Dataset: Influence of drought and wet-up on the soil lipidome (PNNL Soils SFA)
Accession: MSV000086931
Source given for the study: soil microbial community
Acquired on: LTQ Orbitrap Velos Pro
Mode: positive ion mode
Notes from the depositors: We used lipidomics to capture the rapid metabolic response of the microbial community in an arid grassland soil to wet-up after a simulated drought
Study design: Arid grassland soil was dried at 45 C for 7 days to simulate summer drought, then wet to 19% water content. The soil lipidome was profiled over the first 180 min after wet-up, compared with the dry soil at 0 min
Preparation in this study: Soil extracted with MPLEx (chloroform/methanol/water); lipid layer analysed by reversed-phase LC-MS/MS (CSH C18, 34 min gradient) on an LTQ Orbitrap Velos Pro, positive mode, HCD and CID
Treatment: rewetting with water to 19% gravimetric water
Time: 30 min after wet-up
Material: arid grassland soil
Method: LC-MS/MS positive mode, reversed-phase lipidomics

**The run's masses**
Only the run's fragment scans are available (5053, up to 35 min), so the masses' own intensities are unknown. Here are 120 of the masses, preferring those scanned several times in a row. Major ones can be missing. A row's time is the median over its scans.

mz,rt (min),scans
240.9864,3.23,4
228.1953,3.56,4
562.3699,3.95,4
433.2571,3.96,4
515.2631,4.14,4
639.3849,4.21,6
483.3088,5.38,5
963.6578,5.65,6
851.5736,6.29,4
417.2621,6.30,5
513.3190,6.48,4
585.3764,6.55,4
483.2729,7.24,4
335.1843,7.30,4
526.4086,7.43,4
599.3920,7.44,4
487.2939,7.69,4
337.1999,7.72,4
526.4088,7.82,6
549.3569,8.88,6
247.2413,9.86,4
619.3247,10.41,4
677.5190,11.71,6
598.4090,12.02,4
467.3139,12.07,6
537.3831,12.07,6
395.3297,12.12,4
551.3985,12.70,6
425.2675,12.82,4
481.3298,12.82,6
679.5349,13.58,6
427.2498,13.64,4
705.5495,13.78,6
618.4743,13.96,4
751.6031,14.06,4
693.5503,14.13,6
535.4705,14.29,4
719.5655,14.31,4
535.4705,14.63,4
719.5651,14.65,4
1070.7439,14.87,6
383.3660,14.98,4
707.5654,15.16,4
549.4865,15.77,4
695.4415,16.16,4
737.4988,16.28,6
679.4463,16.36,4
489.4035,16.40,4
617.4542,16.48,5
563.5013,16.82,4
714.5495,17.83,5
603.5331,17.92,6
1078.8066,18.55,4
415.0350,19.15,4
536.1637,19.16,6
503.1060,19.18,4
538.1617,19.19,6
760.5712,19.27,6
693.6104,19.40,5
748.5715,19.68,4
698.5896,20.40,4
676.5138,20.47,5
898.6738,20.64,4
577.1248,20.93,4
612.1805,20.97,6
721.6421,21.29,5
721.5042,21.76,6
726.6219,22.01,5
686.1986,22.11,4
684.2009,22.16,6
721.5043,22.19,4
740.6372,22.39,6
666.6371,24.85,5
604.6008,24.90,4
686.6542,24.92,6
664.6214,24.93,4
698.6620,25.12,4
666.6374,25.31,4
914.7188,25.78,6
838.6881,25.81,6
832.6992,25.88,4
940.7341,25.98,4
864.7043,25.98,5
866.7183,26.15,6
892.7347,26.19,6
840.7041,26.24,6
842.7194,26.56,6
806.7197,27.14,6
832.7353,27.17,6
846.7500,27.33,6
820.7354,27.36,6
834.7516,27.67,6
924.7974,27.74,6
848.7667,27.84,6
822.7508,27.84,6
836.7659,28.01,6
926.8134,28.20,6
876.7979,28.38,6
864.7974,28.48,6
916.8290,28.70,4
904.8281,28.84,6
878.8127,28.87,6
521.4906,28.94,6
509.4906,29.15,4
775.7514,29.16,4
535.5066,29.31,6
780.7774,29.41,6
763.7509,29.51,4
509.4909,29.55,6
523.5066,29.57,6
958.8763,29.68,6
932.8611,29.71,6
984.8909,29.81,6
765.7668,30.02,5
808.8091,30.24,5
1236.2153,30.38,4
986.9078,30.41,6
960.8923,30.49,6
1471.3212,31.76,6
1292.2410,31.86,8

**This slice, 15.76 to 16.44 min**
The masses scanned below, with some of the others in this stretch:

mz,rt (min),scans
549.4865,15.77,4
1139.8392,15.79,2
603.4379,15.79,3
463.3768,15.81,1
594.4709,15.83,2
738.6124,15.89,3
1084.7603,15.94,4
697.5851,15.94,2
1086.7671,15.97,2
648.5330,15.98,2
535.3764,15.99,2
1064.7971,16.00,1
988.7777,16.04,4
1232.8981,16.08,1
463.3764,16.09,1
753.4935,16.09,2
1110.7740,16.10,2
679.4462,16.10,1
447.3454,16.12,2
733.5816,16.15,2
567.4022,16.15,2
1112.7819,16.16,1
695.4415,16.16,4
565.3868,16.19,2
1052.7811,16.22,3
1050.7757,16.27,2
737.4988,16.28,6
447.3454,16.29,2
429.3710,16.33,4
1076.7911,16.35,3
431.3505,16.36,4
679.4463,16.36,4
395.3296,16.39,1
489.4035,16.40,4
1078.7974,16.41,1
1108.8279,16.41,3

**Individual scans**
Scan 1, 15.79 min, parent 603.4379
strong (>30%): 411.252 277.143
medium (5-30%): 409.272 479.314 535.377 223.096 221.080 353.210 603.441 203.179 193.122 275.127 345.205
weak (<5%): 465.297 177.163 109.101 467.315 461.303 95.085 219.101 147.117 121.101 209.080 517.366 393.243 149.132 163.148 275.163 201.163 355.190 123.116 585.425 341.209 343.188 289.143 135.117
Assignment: Best ion formula, uncertain: C40H59O4+.
Peak formulas, by exact mass:
  95.085 C7H11+
  109.101 C8H13+
  177.163 C13H21+
  193.122 C12H17O2+
  203.179 C15H23+
  219.101 C13H15O3+
  221.080 C12H13O4+
  223.096 C12H15O4+
  275.127 C16H19O4+
  277.143 C16H21O4+
  345.205 C21H29O4+
  353.210 C23H29O3+
  409.272 C27H37O3+
  411.252 C26H35O4+
  461.303 C31H41O3+
  465.297 C30H41O4+
  467.315 C30H43O4+
  479.314 C31H43O4+
  535.377 C35H51O4+
  603.441 C40H59O4+ precursor

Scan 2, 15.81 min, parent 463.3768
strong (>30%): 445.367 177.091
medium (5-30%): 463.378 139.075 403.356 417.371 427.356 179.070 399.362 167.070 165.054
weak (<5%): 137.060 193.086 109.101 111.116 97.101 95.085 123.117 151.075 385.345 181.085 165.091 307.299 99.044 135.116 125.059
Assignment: Likely formula C29H50O4 ([M+H]+, ion C29H51O4+).
Candidates for C29H50O4 [M+H]+, with the chance of each:
  CC1=C(C)C(=O)C2(CCC(C)(O)CCCC(C)CCCC(C)CCCC(C)C)OC2(C)C1=O, p=0.12
  Alpha-Tocospiro A, CC(=O)C1(O)C(C)=C(C)C(=O)C12CCC(C)(CCCC(C)CCCC(C)CCCC(C)C)O2, p=0.11
  CC1=C(CCC(C)(O)CCCC(C)CCCC(C)CCCC(C)C)C(=O)C2(C)OC2(C)C1=O, p=0.11
  CC(=O)C12OC(C)(CCCC(C)CCCC(C)CCCC(C)C)CCC1(O)C(=O)C(C)=C2C, p=0.05
  CC1=C2CCC(C)(CCCC(C)CCCC(C)CCCC(C)C)OC23OC3(C)C(C)(O)C1=O, p=0.03
  other, p=0.58
Peak formulas, by exact mass:
  109.101 C8H13+
  111.116 C8H15+
  137.060 C8H9O2+
  139.075 C8H11O2+
  165.054 C9H9O3+
  167.070 C9H11O3+
  177.091 C11H13O2+
  179.070 C10H11O3+
  193.086 C11H13O3+
  399.362 C28H47O+
  403.356 C27H47O2+
  417.371 C28H49O2+
  427.356 C29H47O2+
  445.367 C29H49O3+
  463.378 C29H51O4+ precursor

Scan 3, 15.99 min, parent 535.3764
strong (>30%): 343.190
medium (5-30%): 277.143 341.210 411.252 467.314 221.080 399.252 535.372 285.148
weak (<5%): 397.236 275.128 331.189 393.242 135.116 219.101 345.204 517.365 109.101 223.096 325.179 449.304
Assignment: Best ion formula, uncertain: C35H51O4+. Class: Prenol lipids.
Peak formulas, by exact mass:
  221.080 C12H13O4+
  275.128 C16H19O4+
  277.143 C16H21O4+
  285.148 C18H21O3+
  331.189 C20H27O4+
  341.210 C22H29O3+
  343.190 C21H27O4+
  397.236 C25H33O4+
  399.252 C25H35O4+
  411.252 C26H35O4+
  467.314 C30H43O4+
  535.372 C35H51O4+ precursor

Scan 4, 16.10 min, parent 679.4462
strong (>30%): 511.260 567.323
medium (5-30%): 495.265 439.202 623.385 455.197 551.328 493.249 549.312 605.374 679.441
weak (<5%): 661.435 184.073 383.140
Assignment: Best ion formula, uncertain: C42H64O5P+.
Candidates for C42H63O5P [M+H]+, with the chance of each:
  CC(C)(C)c1ccc(OP(=O)(Oc2ccc(C(C)(C)C)cc2C(C)(C)C)Oc2ccc(C(C)(C)CO)cc2C(C)(C)C)c(C(C)(C)C)c1 (in silico), p=0.14
  other, p=0.86
Peak formulas, by exact mass:
  439.202 C26H32O4P+
  455.197 C26H32O5P+
  493.249 C30H38O4P+
  495.265 C30H40O4P+
  511.260 C30H40O5P+
  549.312 C34H46O4P+
  551.328 C34H48O4P+
  567.323 C34H48O5P+
  605.374 C38H54O4P+
  623.385 C38H56O5P+
  661.435 C42H62O4P+
  679.441 C42H64O5P+ precursor

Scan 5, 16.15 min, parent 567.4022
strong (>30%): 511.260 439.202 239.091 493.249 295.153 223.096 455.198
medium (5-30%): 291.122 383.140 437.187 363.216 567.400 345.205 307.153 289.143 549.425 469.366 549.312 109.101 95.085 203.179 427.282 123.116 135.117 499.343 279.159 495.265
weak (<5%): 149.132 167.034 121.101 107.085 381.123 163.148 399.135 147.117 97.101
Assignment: Likely formula C36H54O5 ([M+H]+, ion C36H55O5+). Some main peaks are unassigned, so the spectrum may be mixed.

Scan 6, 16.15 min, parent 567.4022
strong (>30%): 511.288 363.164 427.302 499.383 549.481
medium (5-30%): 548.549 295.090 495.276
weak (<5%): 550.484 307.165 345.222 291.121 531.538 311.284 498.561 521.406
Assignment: Best ion formula, uncertain: C36H55O5+. A better scan would help confirm this. Some main peaks are unassigned, so the spectrum may be mixed.

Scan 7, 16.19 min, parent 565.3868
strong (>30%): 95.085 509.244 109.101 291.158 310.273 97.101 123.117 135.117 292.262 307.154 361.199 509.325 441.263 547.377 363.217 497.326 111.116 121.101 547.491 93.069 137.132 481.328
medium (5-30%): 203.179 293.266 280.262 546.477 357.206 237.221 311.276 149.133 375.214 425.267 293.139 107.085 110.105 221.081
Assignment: Likely formula C36H52O5 ([M+H]+, ion C36H53O5+).
Peak formulas, by exact mass:
  93.069 C7H9+
  95.085 C7H11+
  97.101 C7H13+
  107.085 C8H11+
  109.101 C8H13+
  111.116 C8H15+
  121.101 C9H13+
  123.117 C9H15+
  135.117 C10H15+
  137.132 C10H17+
  149.133 C11H17+
  203.179 C15H23+
  221.081 C12H13O4+
  237.221 C16H29O+
  291.158 C17H23O4+
  307.154 C17H23O5+
  357.206 C22H29O4+
  361.199 C21H29O5+
  363.217 C21H31O5+
  375.214 C22H31O5+
  425.267 C27H37O4+
  441.263 C27H37O5+
  497.326 C31H45O5+
  509.325 C32H45O5+
  547.377 C36H51O4+

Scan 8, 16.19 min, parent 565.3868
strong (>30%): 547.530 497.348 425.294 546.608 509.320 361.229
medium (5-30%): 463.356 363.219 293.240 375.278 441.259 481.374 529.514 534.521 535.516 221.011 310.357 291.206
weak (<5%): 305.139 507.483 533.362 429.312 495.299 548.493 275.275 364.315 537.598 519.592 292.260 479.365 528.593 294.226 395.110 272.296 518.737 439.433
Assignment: Best ion formula, uncertain: C36H53O5+. A better scan would help confirm this. Some main peaks are unassigned, so the spectrum may be mixed.

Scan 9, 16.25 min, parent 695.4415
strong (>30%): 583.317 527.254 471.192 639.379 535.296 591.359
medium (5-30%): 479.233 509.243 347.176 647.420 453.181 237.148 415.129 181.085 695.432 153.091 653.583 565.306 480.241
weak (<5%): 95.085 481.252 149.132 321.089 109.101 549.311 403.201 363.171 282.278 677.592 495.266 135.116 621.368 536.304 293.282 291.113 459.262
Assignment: Precursor loses C4H8 to 639.379. Low-mass fragments fit 153.091 C9H13O2+. Candidate ion formulas, none certain: C42H64O6P+, score 0.14. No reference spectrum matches.

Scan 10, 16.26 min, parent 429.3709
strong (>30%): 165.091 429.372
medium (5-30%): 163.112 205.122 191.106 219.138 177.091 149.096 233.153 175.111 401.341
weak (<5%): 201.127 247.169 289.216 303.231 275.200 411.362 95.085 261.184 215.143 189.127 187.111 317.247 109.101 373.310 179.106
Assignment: Composition C29H49O2+; not identified further. Class: Prenol lipids.
Peak formulas, by exact mass:
  149.096 C10H13O+
  163.112 C11H15O+
  165.091 C10H13O2+
  175.111 C12H15O+
  177.091 C11H13O2+
  191.106 C12H15O2+
  201.127 C14H17O+
  205.122 C13H17O2+
  219.138 C14H19O2+
  233.153 C15H21O2+
  247.169 C16H23O2+
  401.341 C27H45O2+
  429.372 C29H49O2+ precursor

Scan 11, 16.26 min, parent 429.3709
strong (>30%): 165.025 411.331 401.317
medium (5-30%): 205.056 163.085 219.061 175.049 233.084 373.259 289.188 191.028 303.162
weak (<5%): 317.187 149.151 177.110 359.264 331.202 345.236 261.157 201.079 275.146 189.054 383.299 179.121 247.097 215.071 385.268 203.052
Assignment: Composition C29H49O2+; not identified further. A better scan would help confirm this. Some main peaks are unassigned, so the spectrum may be mixed.

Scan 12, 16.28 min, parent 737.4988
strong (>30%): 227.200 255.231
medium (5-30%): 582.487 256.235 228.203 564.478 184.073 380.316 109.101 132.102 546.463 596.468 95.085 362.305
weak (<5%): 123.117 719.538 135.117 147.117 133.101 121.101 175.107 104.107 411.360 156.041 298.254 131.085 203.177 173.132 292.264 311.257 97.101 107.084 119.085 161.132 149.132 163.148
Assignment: Low-mass fragments fit 132.102 C6H14NO2+, 109.101 C8H13+, 95.085 C7H11+. No confident formula. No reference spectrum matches.

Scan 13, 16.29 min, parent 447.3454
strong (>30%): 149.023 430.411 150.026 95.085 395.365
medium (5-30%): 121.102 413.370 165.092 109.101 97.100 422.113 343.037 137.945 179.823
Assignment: Likely formula C28H46O4 ([M+H]+, ion C28H47O4+).

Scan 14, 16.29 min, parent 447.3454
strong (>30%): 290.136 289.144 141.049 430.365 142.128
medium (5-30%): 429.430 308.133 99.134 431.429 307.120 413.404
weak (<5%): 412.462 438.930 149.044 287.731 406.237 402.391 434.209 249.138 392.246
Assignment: Best ion formula, uncertain: C28H47O4+. A better scan would help confirm this. Some main peaks are unassigned, so the spectrum may be mixed.

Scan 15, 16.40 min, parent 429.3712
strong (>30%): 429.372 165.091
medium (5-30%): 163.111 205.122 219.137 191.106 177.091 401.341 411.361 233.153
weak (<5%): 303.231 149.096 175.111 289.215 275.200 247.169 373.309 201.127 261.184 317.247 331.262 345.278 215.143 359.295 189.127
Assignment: Composition C29H49O2+; not identified further.
Peak formulas, by exact mass:
  149.096 C10H13O+
  163.111 C11H15O+
  165.091 C10H13O2+
  175.111 C12H15O+
  177.091 C11H13O2+
  191.106 C12H15O2+
  205.122 C13H17O2+
  219.137 C14H19O2+
  233.153 C15H21O2+
  275.200 C18H27O2+
  289.215 C19H29O2+
  303.231 C20H31O2+
  401.341 C27H45O2+
  411.361 C29H47O+
  429.372 C29H49O2+ precursor

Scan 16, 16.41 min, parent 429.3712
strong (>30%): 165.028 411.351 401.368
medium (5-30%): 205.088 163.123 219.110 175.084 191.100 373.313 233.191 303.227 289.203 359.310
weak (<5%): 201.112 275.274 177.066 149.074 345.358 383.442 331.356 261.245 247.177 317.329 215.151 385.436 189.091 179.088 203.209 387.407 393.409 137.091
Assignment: Composition C29H49O2+; not identified further. A better scan would help confirm this. Some main peaks are unassigned, so the spectrum may be mixed.

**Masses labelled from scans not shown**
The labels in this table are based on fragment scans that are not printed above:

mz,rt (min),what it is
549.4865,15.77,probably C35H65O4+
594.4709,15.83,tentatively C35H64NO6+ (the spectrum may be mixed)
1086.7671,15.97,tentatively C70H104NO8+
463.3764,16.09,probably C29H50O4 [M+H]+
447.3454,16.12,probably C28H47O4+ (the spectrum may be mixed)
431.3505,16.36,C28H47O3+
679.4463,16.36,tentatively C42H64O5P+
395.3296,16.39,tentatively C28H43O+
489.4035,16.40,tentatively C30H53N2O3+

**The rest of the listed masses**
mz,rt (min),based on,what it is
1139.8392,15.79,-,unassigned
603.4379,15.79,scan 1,tentatively C40H59O4+
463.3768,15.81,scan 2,probably C29H50O4 [M+H]+
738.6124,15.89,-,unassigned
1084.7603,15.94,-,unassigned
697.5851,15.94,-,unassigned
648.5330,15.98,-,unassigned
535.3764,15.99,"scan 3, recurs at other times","tentatively C35H51O4+ (perhaps background, or a peak's tail)"
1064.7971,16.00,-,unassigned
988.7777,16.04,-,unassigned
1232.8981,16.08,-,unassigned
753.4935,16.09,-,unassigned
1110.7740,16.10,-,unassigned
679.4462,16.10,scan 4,tentatively C42H64O5P+
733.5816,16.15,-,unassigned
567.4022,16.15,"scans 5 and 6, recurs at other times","probably C36H54O5 [M+H]+ (the spectrum may be mixed) (perhaps background, or a peak's tail)"
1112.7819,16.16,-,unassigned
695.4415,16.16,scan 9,unassigned
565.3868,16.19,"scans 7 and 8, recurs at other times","probably C36H52O5 [M+H]+ (perhaps background, or a peak's tail)"
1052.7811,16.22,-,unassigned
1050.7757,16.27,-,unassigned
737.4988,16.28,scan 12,unassigned
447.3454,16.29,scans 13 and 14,probably C28H46O4 [M+H]+
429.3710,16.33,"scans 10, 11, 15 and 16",C29H49O2+
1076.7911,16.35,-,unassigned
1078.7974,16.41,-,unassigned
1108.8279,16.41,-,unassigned